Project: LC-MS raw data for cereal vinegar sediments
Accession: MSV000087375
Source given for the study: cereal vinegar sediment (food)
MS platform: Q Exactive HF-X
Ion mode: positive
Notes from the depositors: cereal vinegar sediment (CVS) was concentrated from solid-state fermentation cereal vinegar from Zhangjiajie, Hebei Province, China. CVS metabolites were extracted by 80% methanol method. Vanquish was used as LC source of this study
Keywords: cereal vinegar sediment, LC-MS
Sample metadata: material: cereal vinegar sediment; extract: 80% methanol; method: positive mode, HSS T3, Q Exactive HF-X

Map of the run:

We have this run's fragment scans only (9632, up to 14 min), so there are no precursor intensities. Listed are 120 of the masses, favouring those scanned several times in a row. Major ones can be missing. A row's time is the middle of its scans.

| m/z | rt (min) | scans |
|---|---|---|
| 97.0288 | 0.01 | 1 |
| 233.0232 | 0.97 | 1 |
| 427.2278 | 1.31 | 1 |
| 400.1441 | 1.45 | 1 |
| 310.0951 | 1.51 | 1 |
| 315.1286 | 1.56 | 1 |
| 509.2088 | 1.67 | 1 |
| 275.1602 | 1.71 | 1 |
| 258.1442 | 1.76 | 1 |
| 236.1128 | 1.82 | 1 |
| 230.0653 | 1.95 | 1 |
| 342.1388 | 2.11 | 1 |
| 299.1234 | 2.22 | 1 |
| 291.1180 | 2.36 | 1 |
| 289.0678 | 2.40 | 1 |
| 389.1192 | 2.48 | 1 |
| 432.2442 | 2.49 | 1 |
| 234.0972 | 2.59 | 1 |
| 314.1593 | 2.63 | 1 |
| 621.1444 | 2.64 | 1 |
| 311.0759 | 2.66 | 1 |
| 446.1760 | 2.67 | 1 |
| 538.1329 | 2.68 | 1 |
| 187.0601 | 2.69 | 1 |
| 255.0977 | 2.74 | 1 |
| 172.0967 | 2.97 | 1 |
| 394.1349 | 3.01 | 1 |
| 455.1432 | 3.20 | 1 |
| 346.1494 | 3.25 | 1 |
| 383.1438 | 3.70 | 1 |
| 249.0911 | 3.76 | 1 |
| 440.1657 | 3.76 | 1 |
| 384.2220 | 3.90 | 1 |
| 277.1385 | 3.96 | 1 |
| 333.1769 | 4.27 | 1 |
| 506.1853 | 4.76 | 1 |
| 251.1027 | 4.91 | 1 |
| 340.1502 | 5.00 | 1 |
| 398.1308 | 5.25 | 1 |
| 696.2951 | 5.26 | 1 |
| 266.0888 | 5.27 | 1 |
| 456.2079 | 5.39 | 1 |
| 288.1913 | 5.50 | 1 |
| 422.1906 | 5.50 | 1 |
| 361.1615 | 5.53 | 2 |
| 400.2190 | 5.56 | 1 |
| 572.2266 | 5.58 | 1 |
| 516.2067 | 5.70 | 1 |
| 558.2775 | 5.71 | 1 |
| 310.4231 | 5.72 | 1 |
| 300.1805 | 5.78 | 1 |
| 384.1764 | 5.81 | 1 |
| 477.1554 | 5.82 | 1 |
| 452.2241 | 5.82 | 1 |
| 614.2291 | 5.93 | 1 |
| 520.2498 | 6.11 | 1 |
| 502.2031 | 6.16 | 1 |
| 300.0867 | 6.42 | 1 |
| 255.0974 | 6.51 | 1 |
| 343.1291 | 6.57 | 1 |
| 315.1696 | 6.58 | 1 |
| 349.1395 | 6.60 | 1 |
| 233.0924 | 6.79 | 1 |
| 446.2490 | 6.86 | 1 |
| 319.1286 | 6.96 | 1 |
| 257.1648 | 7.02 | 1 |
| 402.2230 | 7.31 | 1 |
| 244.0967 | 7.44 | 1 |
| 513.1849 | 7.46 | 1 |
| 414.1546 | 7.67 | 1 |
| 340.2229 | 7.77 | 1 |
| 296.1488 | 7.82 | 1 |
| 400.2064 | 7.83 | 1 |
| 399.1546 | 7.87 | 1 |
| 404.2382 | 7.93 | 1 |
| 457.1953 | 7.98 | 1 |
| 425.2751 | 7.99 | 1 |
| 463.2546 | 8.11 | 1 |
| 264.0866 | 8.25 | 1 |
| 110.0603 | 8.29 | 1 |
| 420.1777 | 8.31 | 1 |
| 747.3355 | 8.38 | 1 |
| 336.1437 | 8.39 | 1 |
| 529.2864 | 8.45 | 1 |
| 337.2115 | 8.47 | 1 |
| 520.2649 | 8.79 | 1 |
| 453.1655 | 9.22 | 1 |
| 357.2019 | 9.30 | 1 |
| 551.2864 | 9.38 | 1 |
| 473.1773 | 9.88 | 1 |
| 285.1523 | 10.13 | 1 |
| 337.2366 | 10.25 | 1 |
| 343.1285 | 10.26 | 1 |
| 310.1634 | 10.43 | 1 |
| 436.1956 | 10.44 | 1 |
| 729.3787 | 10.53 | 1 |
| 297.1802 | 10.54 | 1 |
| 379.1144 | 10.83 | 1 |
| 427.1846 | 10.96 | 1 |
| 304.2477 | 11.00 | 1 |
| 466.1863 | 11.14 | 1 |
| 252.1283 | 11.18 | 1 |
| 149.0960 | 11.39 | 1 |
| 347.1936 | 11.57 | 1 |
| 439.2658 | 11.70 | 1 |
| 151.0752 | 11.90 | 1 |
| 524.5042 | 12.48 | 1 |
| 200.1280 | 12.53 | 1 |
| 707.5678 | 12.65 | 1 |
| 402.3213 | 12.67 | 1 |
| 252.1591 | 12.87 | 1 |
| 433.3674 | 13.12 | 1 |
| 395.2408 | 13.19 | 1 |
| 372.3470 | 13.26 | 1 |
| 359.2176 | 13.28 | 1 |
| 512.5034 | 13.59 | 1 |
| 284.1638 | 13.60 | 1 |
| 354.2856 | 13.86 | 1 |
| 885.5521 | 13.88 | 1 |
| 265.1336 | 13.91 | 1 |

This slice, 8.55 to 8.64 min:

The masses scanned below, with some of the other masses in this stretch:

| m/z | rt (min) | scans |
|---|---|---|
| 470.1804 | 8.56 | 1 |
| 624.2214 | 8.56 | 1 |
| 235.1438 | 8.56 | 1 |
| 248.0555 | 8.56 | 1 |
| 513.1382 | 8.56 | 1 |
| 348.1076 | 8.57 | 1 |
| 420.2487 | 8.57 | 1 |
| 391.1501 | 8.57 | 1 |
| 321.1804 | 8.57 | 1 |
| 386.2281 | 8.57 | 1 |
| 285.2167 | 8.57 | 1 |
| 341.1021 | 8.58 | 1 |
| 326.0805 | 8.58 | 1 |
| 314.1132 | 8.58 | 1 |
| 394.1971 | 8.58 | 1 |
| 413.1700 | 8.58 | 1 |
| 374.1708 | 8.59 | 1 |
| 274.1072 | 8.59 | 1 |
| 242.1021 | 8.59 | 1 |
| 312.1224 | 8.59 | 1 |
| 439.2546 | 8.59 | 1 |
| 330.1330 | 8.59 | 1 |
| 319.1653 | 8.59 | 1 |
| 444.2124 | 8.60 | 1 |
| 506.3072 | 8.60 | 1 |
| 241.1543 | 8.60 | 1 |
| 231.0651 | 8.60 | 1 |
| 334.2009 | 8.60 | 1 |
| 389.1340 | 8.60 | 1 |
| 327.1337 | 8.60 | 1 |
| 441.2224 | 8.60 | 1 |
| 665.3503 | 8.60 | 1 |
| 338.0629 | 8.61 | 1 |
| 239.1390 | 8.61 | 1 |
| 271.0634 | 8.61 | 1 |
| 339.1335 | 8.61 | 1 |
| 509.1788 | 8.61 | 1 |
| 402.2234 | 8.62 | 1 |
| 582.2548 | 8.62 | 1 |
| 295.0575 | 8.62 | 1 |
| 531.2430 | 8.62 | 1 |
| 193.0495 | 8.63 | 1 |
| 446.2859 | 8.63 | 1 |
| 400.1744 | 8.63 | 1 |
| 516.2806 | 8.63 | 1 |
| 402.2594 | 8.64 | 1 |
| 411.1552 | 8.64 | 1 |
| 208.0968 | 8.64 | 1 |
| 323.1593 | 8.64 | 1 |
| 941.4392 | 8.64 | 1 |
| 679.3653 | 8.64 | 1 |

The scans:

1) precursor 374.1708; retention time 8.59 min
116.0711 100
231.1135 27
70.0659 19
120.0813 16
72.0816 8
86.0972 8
Tentatively O=C1CCC(C(=O)NC(Cc2ccccc2)C(=O)N2CCCC2C(=O)O)N1 or a related isomer (C19H23N3O5, [M+H]+). Confidence 0.61.
Peaks:
- 70.0659 = C4H8N+
- 72.0816 = C4H10N+
- 86.0972 = C5H12N+
- 116.0711 = C5H10NO2+
- 120.0813 = C8H10N+
- 231.1135 = C13H15N2O2+

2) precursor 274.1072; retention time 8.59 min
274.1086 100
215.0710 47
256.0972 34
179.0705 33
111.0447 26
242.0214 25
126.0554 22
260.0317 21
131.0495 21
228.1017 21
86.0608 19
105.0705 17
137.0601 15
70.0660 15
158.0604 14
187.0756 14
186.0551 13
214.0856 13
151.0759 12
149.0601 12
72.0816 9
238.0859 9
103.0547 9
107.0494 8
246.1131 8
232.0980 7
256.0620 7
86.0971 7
The ion is C15H16NO4+. Confidence 0.99.
Peaks:
- 70.0660 = C4H8N+
- 72.0816 = C4H10N+
- 86.0608 = C4H8NO+
- 103.0547 = C8H7+
- 105.0705 = C8H9+
- 107.0494 = C7H7O+
- 111.0447 = C6H7O2+
- 126.0554 = C6H8NO2+
- 131.0495 = C9H7O+
- 137.0601 = C8H9O2+
- 149.0601 = C9H9O2+
- 151.0759 = C9H11O2+
- 158.0604 = C10H8NO+
- 179.0705 = C10H11O3+
- 186.0551 = C11H8NO2+
- 187.0756 = C12H11O2+
- 215.0710 = C13H11O3+
- 232.0980 = C13H14NO3+
- 246.1131 = C14H16NO3+
- 256.0972 = C15H14NO3+
- 274.1086 = C15H16NO4+ (precursor)

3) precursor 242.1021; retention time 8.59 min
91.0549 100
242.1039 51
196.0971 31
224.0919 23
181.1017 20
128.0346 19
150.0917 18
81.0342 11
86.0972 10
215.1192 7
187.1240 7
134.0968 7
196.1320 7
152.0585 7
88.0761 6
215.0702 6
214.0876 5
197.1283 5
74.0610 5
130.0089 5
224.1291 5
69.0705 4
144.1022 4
Likely formula C11H15NO5 ([M+H]+, ion C11H16NO5+). Confidence 0.97.
Peaks:
- 69.0705 = C5H9+
- 74.0610 = C3H8NO+
- 81.0342 = C5H5O+
- 86.0972 = C5H12N+
- 88.0761 = C4H10NO+
- 91.0549 = C7H7+
- 128.0346 = C5H6NO3+
- 134.0968 = C9H12N+
- 144.1022 = C7H14NO2+
- 150.0917 = C9H12NO+
- 196.0971 = C10H14NO3+
- 224.0919 = C11H14NO4+
- 242.1039 = C11H16NO5+ (precursor)

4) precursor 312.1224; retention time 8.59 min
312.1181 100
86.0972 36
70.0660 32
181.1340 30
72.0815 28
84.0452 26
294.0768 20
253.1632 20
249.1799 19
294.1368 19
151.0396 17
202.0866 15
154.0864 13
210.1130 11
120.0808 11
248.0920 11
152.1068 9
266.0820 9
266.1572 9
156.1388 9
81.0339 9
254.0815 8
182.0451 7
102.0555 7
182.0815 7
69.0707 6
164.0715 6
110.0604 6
Losses from the precursor: C2H6O to 266.0820. Fragments with one fitting formula: 156.1388 C9H18NO+, 110.0604 C6H8NO+, 102.0555 C4H8NO2+, 86.0972 C5H12N+, 84.0452 C4H6NO+, 81.0339 C5H5O+, 72.0815 C4H10N+, 70.0660 C4H8N+, 69.0707 C5H9+. Possible markers: 86.0972 (leucine or isoleucine immonium), 84.0452 (glutamate or glutamine fragment), 70.0660 (proline immonium). No confident formula. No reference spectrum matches.

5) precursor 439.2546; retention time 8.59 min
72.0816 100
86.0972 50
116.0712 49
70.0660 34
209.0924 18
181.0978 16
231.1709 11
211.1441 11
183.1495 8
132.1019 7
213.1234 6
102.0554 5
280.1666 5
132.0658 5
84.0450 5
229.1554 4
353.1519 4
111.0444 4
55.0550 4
The ion is C21H35N4O6+. Possibly formed in the source. Confidence 0.99.
Peaks:
- 55.0550 = C4H7+
- 70.0660 = C4H8N+
- 72.0816 = C4H10N+
- 84.0450 = C4H6NO+
- 86.0972 = C5H12N+
- 102.0554 = C4H8NO2+
- 111.0444 = C6H7O2+
- 116.0712 = C5H10NO2+
- 132.0658 = C5H10NO3+
- 132.1019 = C6H14NO2+
- 181.0978 = C9H13N2O2+
- 183.1495 = C10H19N2O+
- 209.0924 = C10H13N2O3+
- 211.1441 = C11H19N2O2+
- 213.1234 = C10H17N2O3+
- 229.1554 = C11H21N2O3+
- 231.1709 = C11H23N2O3+
- 280.1666 = C14H22N3O3+

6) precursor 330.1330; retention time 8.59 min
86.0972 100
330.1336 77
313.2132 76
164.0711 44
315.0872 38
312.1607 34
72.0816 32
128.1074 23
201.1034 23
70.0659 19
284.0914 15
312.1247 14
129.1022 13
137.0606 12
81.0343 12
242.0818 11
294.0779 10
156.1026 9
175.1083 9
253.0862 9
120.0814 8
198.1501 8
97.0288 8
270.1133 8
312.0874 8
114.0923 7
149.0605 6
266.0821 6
Best ion formula, uncertain: C18H20NO5+. Another ion of the same compound would help confirm this. Confidence 0.67.
Peaks:
- 70.0659 = C4H8N+
- 72.0816 = C4H10N+
- 81.0343 = C5H5O+
- 86.0972 = C5H12N+
- 97.0288 = C5H5O2+
- 114.0923 = C6H12NO+
- 120.0814 = C8H10N+
- 128.1074 = C7H14NO+
- 137.0606 = C8H9O2+
- 149.0605 = C9H9O2+
- 156.1026 = C8H14NO2+
- 164.0711 = C9H10NO2+
- 242.0818 = C14H12NO3+
- 253.0862 = C16H13O3+
- 266.0821 = C16H12NO3+
- 270.1133 = C16H16NO3+
- 312.1247 = C18H18NO4+
- 330.1336 = C18H20NO5+ (precursor)

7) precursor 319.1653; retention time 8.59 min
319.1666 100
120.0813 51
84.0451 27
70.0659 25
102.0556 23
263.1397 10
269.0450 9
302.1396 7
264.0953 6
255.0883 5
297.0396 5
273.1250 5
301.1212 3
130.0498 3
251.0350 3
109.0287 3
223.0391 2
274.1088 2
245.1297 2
Likely formula C17H22N2O4 ([M+H]+, ion C17H23N2O4+). Confidence 0.84.
Peaks:
- 70.0659 = C4H8N+
- 84.0451 = C4H6NO+
- 102.0556 = C4H8NO2+
- 109.0287 = C6H5O2+
- 120.0813 = C8H10N+
- 130.0498 = C5H8NO3+
- 245.1297 = C14H17N2O2+
- 263.1397 = C14H19N2O3+
- 273.1250 = C15H17N2O3+
- 274.1088 = C15H16NO4+
- 302.1396 = C17H20NO4+
- 319.1666 = C17H23N2O4+ (precursor)

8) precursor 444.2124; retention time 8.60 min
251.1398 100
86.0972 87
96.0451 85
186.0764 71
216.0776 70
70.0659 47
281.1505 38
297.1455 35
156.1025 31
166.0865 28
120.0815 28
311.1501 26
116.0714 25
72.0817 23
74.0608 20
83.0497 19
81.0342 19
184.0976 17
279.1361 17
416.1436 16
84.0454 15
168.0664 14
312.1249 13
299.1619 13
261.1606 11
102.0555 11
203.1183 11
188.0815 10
Ranked ion formulas (unconfirmed): C23H30N3O6+ 0.68. Top candidate: [M+H]+ of C23H29N3O6. Assuming C23H30N3O6+: fragment formulas: 312.1249 C18H18NO4+, 311.1501 C16H23O6+, 299.1619 C14H23N2O5+, 297.1455 C14H21N2O5+, 281.1505 C14H21N2O4+, 279.1361 C14H19N2O4+, 261.1606 C15H21N2O2+, 251.1398 C13H19N2O3+, 216.0776 C11H10N3O2+, 203.1183 C12H15N2O+, 186.0764 C8H12NO4+, 184.0976 C9H14NO3+, 168.0664 C8H10NO3+, 166.0865 C9H12NO2+, 156.1025 C8H14NO2+, 120.0815 C8H10N+, 116.0714 C5H10NO2+, 102.0555 C4H8NO2+, 96.0451 C5H6NO+, 86.0972 C5H12N+, 84.0454 C4H6NO+, 83.0497 C5H7O+, 81.0342 C5H5O+, 74.0608 C3H8NO+, 72.0817 C4H10N+, 70.0659 C4H8N+. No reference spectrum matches.

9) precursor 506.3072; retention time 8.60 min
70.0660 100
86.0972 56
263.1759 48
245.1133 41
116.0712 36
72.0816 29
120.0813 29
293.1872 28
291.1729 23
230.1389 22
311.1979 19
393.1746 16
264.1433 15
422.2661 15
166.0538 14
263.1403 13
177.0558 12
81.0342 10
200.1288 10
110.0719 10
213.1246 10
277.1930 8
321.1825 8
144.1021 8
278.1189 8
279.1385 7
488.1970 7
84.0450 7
Fragments with one fitting formula: 144.1021 C7H14NO2+, 120.0813 C8H10N+, 116.0712 C5H10NO2+, 110.0719 C5H8N3+, 86.0972 C5H12N+, 84.0450 C4H6NO+, 81.0342 C5H5O+, 72.0816 C4H10N+, 70.0660 C4H8N+. Possible markers: 120.0813 (phenylalanine immonium), 86.0972 (leucine or isoleucine immonium), 70.0660 (proline immonium). No confident formula. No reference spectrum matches.

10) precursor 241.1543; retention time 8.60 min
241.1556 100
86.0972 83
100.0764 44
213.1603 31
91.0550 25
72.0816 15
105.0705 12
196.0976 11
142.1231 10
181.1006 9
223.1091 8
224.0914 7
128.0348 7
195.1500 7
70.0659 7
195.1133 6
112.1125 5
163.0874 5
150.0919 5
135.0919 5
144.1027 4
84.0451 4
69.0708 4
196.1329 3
The ion is C12H21N2O3+. Confidence 0.99.
Peaks:
- 69.0708 = C5H9+
- 70.0659 = C4H8N+
- 72.0816 = C4H10N+
- 84.0451 = C4H6NO+
- 86.0972 = C5H12N+
- 91.0550 = C7H7+
- 100.0764 = C5H10NO+
- 105.0705 = C8H9+
- 112.1125 = C7H14N+
- 128.0348 = C5H6NO3+
- 135.0919 = C8H11N2+
- 142.1231 = C8H16NO+
- 144.1027 = C7H14NO2+
- 150.0919 = C9H12NO+
- 163.0874 = C9H11N2O+
- 195.1133 = C10H15N2O2+
- 195.1500 = C11H19N2O+
- 196.0976 = C10H14NO3+
- 213.1603 = C11H21N2O2+
- 241.1556 = C12H21N2O3+ (precursor)

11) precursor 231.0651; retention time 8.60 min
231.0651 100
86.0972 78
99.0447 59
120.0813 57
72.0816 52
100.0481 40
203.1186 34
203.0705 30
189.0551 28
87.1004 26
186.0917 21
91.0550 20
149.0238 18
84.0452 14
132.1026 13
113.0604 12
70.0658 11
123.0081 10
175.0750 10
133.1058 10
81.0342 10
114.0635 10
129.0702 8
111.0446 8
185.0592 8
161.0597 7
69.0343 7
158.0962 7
Losses from the precursor: CO to 203.0705, C2H2O to 189.0551. Fragments with one fitting formula: 129.0702 C10H9+, 113.0604 C6H9O2+, 111.0446 C6H7O2+, 99.0447 C5H7O2+, 91.0550 C7H7+, 86.0972 C5H12N+, 84.0452 C4H6NO+, 81.0342 C5H5O+, 72.0816 C4H10N+, 70.0658 C4H8N+, 69.0343 C4H5O+. Possible markers: 91.0550 (benzyl or tropylium), 86.0972 (leucine or isoleucine immonium), 84.0452 (glutamate or glutamine fragment). No confident formula. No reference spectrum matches.

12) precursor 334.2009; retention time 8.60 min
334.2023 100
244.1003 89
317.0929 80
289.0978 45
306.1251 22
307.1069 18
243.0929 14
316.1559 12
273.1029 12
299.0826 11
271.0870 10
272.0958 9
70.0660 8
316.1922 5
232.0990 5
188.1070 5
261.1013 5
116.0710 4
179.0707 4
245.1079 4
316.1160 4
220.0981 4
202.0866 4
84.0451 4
Reads as calcium adduct ion (CaC13H32N3O4+). Confidence 0.57.

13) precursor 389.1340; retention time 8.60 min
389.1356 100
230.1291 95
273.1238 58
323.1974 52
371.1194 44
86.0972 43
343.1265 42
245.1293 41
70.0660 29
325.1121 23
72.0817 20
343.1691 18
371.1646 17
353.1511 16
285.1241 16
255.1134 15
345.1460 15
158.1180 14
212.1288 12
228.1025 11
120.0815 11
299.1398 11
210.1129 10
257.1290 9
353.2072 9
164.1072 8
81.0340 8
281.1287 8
Losses from the precursor: CO2 to 345.1460. Fragments with one fitting formula: 158.1180 C8H16NO2+, 120.0815 C8H10N+, 86.0972 C5H12N+, 81.0340 C5H5O+. Possible markers: 86.0972 (leucine or isoleucine immonium). No confident formula. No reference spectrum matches.

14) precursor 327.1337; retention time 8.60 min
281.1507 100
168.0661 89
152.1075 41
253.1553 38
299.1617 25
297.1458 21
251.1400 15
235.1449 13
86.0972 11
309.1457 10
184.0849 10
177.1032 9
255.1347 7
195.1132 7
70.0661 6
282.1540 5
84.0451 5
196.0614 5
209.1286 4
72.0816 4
Best ion formula, uncertain: C18H19N2O4+. Another ion of the same compound would help confirm this.

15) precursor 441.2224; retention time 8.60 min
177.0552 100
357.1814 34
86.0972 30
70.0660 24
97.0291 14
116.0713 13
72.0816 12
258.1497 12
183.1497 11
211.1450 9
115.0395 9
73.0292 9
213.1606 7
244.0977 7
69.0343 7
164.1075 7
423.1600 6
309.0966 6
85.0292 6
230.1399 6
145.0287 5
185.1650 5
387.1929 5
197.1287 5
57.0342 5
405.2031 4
Fragments with one fitting formula: 164.1075 C10H14NO+, 116.0713 C5H10NO2+, 115.0395 C5H7O3+, 97.0291 C5H5O2+, 86.0972 C5H12N+, 85.0292 C4H5O2+, 73.0292 C3H5O2+, 72.0816 C4H10N+, 70.0660 C4H8N+, 69.0343 C4H5O+. Possible markers: 86.0972 (leucine or isoleucine immonium), 70.0660 (proline immonium). Ranked ion formulas (unconfirmed): C21H33N2O8+ 0.37. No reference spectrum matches.

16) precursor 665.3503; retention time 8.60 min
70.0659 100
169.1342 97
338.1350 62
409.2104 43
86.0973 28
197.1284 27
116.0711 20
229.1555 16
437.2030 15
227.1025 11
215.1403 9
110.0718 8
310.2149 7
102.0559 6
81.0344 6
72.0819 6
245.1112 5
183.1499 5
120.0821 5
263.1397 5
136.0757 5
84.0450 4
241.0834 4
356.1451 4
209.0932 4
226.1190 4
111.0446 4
Fragments with one fitting formula: 169.1342 C9H17N2O+, 116.0711 C5H10NO2+, 110.0718 C5H8N3+, 102.0559 C4H8NO2+, 86.0973 C5H12N+, 81.0344 C5H5O+, 70.0659 C4H8N+. Possible markers: 86.0973 (leucine or isoleucine immonium), 70.0659 (proline immonium). No confident formula. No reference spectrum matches.

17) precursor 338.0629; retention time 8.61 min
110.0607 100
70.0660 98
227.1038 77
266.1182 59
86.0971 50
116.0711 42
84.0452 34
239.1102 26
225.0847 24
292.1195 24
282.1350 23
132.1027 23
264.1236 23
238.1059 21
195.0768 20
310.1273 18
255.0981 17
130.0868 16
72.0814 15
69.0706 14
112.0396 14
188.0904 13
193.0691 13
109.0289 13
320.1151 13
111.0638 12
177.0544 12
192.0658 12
Fragments with one fitting formula: 132.1027 C6H14NO2+, 130.0868 C6H12NO2+, 116.0711 C5H10NO2+, 112.0396 C5H6NO2+, 110.0607 C6H8NO+, 109.0289 C6H5O2+, 86.0971 C5H12N+, 84.0452 C4H6NO+, 72.0814 C4H10N+, 70.0660 C4H8N+, 69.0706 C5H9+. Possible markers: 86.0971 (leucine or isoleucine immonium), 84.0452 (glutamate or glutamine fragment), 70.0660 (proline immonium). No confident formula. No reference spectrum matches.

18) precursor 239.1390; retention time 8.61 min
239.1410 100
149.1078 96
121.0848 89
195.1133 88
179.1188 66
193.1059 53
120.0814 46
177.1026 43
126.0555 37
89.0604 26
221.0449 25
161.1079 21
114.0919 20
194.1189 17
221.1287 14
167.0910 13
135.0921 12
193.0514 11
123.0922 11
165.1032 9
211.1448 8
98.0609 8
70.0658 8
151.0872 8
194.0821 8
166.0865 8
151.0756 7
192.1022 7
Best ion formula, uncertain: C12H19N2O3+. Confidence 0.84.
Peaks:
- 70.0658 = C4H8N+
- 98.0609 = C5H8NO+
- 114.0919 = C6H12NO+
- 120.0814 = C8H10N+
- 126.0555 = C6H8NO2+
- 135.0921 = C8H11N2+
- 149.1078 = C9H13N2+
- 151.0756 = C9H11O2+
- 151.0872 = C8H11N2O+
- 161.1079 = C10H13N2+
- 165.1032 = C9H13N2O+
- 166.0865 = C9H12NO2+
- 177.1026 = C10H13N2O+
- 179.1188 = C10H15N2O+
- 192.1022 = C11H14NO2+
- 194.0821 = C10H12NO3+
- 194.1189 = C11H16NO2+
- 195.1133 = C10H15N2O2+
- 211.1448 = C11H19N2O2+
- 221.1287 = C12H17N2O2+
- 239.1410 = C12H19N2O3+ (precursor)

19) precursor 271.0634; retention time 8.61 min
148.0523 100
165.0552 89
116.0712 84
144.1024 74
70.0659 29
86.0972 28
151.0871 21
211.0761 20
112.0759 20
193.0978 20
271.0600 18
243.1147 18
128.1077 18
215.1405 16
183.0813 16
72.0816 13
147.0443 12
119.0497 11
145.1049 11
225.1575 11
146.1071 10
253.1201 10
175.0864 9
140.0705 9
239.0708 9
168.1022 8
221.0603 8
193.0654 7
Fragments with one fitting formula: 70.0659 C4H8N+. Possible markers: 70.0659 (proline immonium). No confident formula. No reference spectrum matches.

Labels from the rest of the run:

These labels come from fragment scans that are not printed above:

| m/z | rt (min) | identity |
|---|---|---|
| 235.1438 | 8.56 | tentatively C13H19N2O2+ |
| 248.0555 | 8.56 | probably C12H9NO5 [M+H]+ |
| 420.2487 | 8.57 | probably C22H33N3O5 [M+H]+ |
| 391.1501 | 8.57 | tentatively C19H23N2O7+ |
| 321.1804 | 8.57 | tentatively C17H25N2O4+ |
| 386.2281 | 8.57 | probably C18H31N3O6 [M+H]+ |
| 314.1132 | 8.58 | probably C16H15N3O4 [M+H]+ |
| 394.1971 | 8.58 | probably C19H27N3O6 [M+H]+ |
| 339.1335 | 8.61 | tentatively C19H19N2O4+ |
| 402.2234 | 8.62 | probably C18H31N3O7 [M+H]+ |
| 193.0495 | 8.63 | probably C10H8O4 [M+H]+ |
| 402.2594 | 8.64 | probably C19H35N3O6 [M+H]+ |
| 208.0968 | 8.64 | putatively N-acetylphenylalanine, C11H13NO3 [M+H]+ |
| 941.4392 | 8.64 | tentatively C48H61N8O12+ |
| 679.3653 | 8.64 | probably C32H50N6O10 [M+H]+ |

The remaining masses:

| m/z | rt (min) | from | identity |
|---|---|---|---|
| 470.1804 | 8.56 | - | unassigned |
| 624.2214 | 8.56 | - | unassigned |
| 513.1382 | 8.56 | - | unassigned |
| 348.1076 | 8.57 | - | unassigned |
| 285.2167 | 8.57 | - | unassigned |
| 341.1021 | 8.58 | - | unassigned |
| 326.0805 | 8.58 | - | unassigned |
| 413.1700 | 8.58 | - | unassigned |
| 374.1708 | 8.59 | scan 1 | tentatively O=C1CCC(C(=O)NC(Cc2ccccc2)C(=O)N2CCCC2C(=O)O)N1 or an isomer, C19H23N3O5 [M+H]+ |
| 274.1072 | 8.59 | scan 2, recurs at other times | C15H16NO4+ (perhaps background, or a peak's tail) |
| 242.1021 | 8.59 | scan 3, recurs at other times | probably C11H15NO5 [M+H]+ (perhaps background, or a peak's tail) |
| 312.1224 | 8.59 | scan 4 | unassigned |
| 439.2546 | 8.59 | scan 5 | C21H35N4O6+ |
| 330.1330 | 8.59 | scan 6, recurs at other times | tentatively C18H20NO5+ (perhaps background, or a peak's tail) |
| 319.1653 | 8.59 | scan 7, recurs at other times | probably C17H22N2O4 [M+H]+ (perhaps background, or a peak's tail) |
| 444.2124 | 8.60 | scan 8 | unassigned |
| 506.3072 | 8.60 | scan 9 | unassigned |
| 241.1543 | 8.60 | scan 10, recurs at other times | C12H21N2O3+ (perhaps background, or a peak's tail) |
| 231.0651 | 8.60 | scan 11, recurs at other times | unassigned (perhaps background, or a peak's tail) |
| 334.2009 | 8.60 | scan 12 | probably a calcium adduct ion |
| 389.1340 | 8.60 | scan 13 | unassigned |
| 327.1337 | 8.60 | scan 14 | tentatively C18H19N2O4+ |
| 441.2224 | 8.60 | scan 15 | unassigned |
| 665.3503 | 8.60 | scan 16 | unassigned |
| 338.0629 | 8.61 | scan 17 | unassigned |
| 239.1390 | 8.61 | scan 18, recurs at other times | tentatively C12H19N2O3+ (perhaps background, or a peak's tail) |
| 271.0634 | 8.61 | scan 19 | unassigned |
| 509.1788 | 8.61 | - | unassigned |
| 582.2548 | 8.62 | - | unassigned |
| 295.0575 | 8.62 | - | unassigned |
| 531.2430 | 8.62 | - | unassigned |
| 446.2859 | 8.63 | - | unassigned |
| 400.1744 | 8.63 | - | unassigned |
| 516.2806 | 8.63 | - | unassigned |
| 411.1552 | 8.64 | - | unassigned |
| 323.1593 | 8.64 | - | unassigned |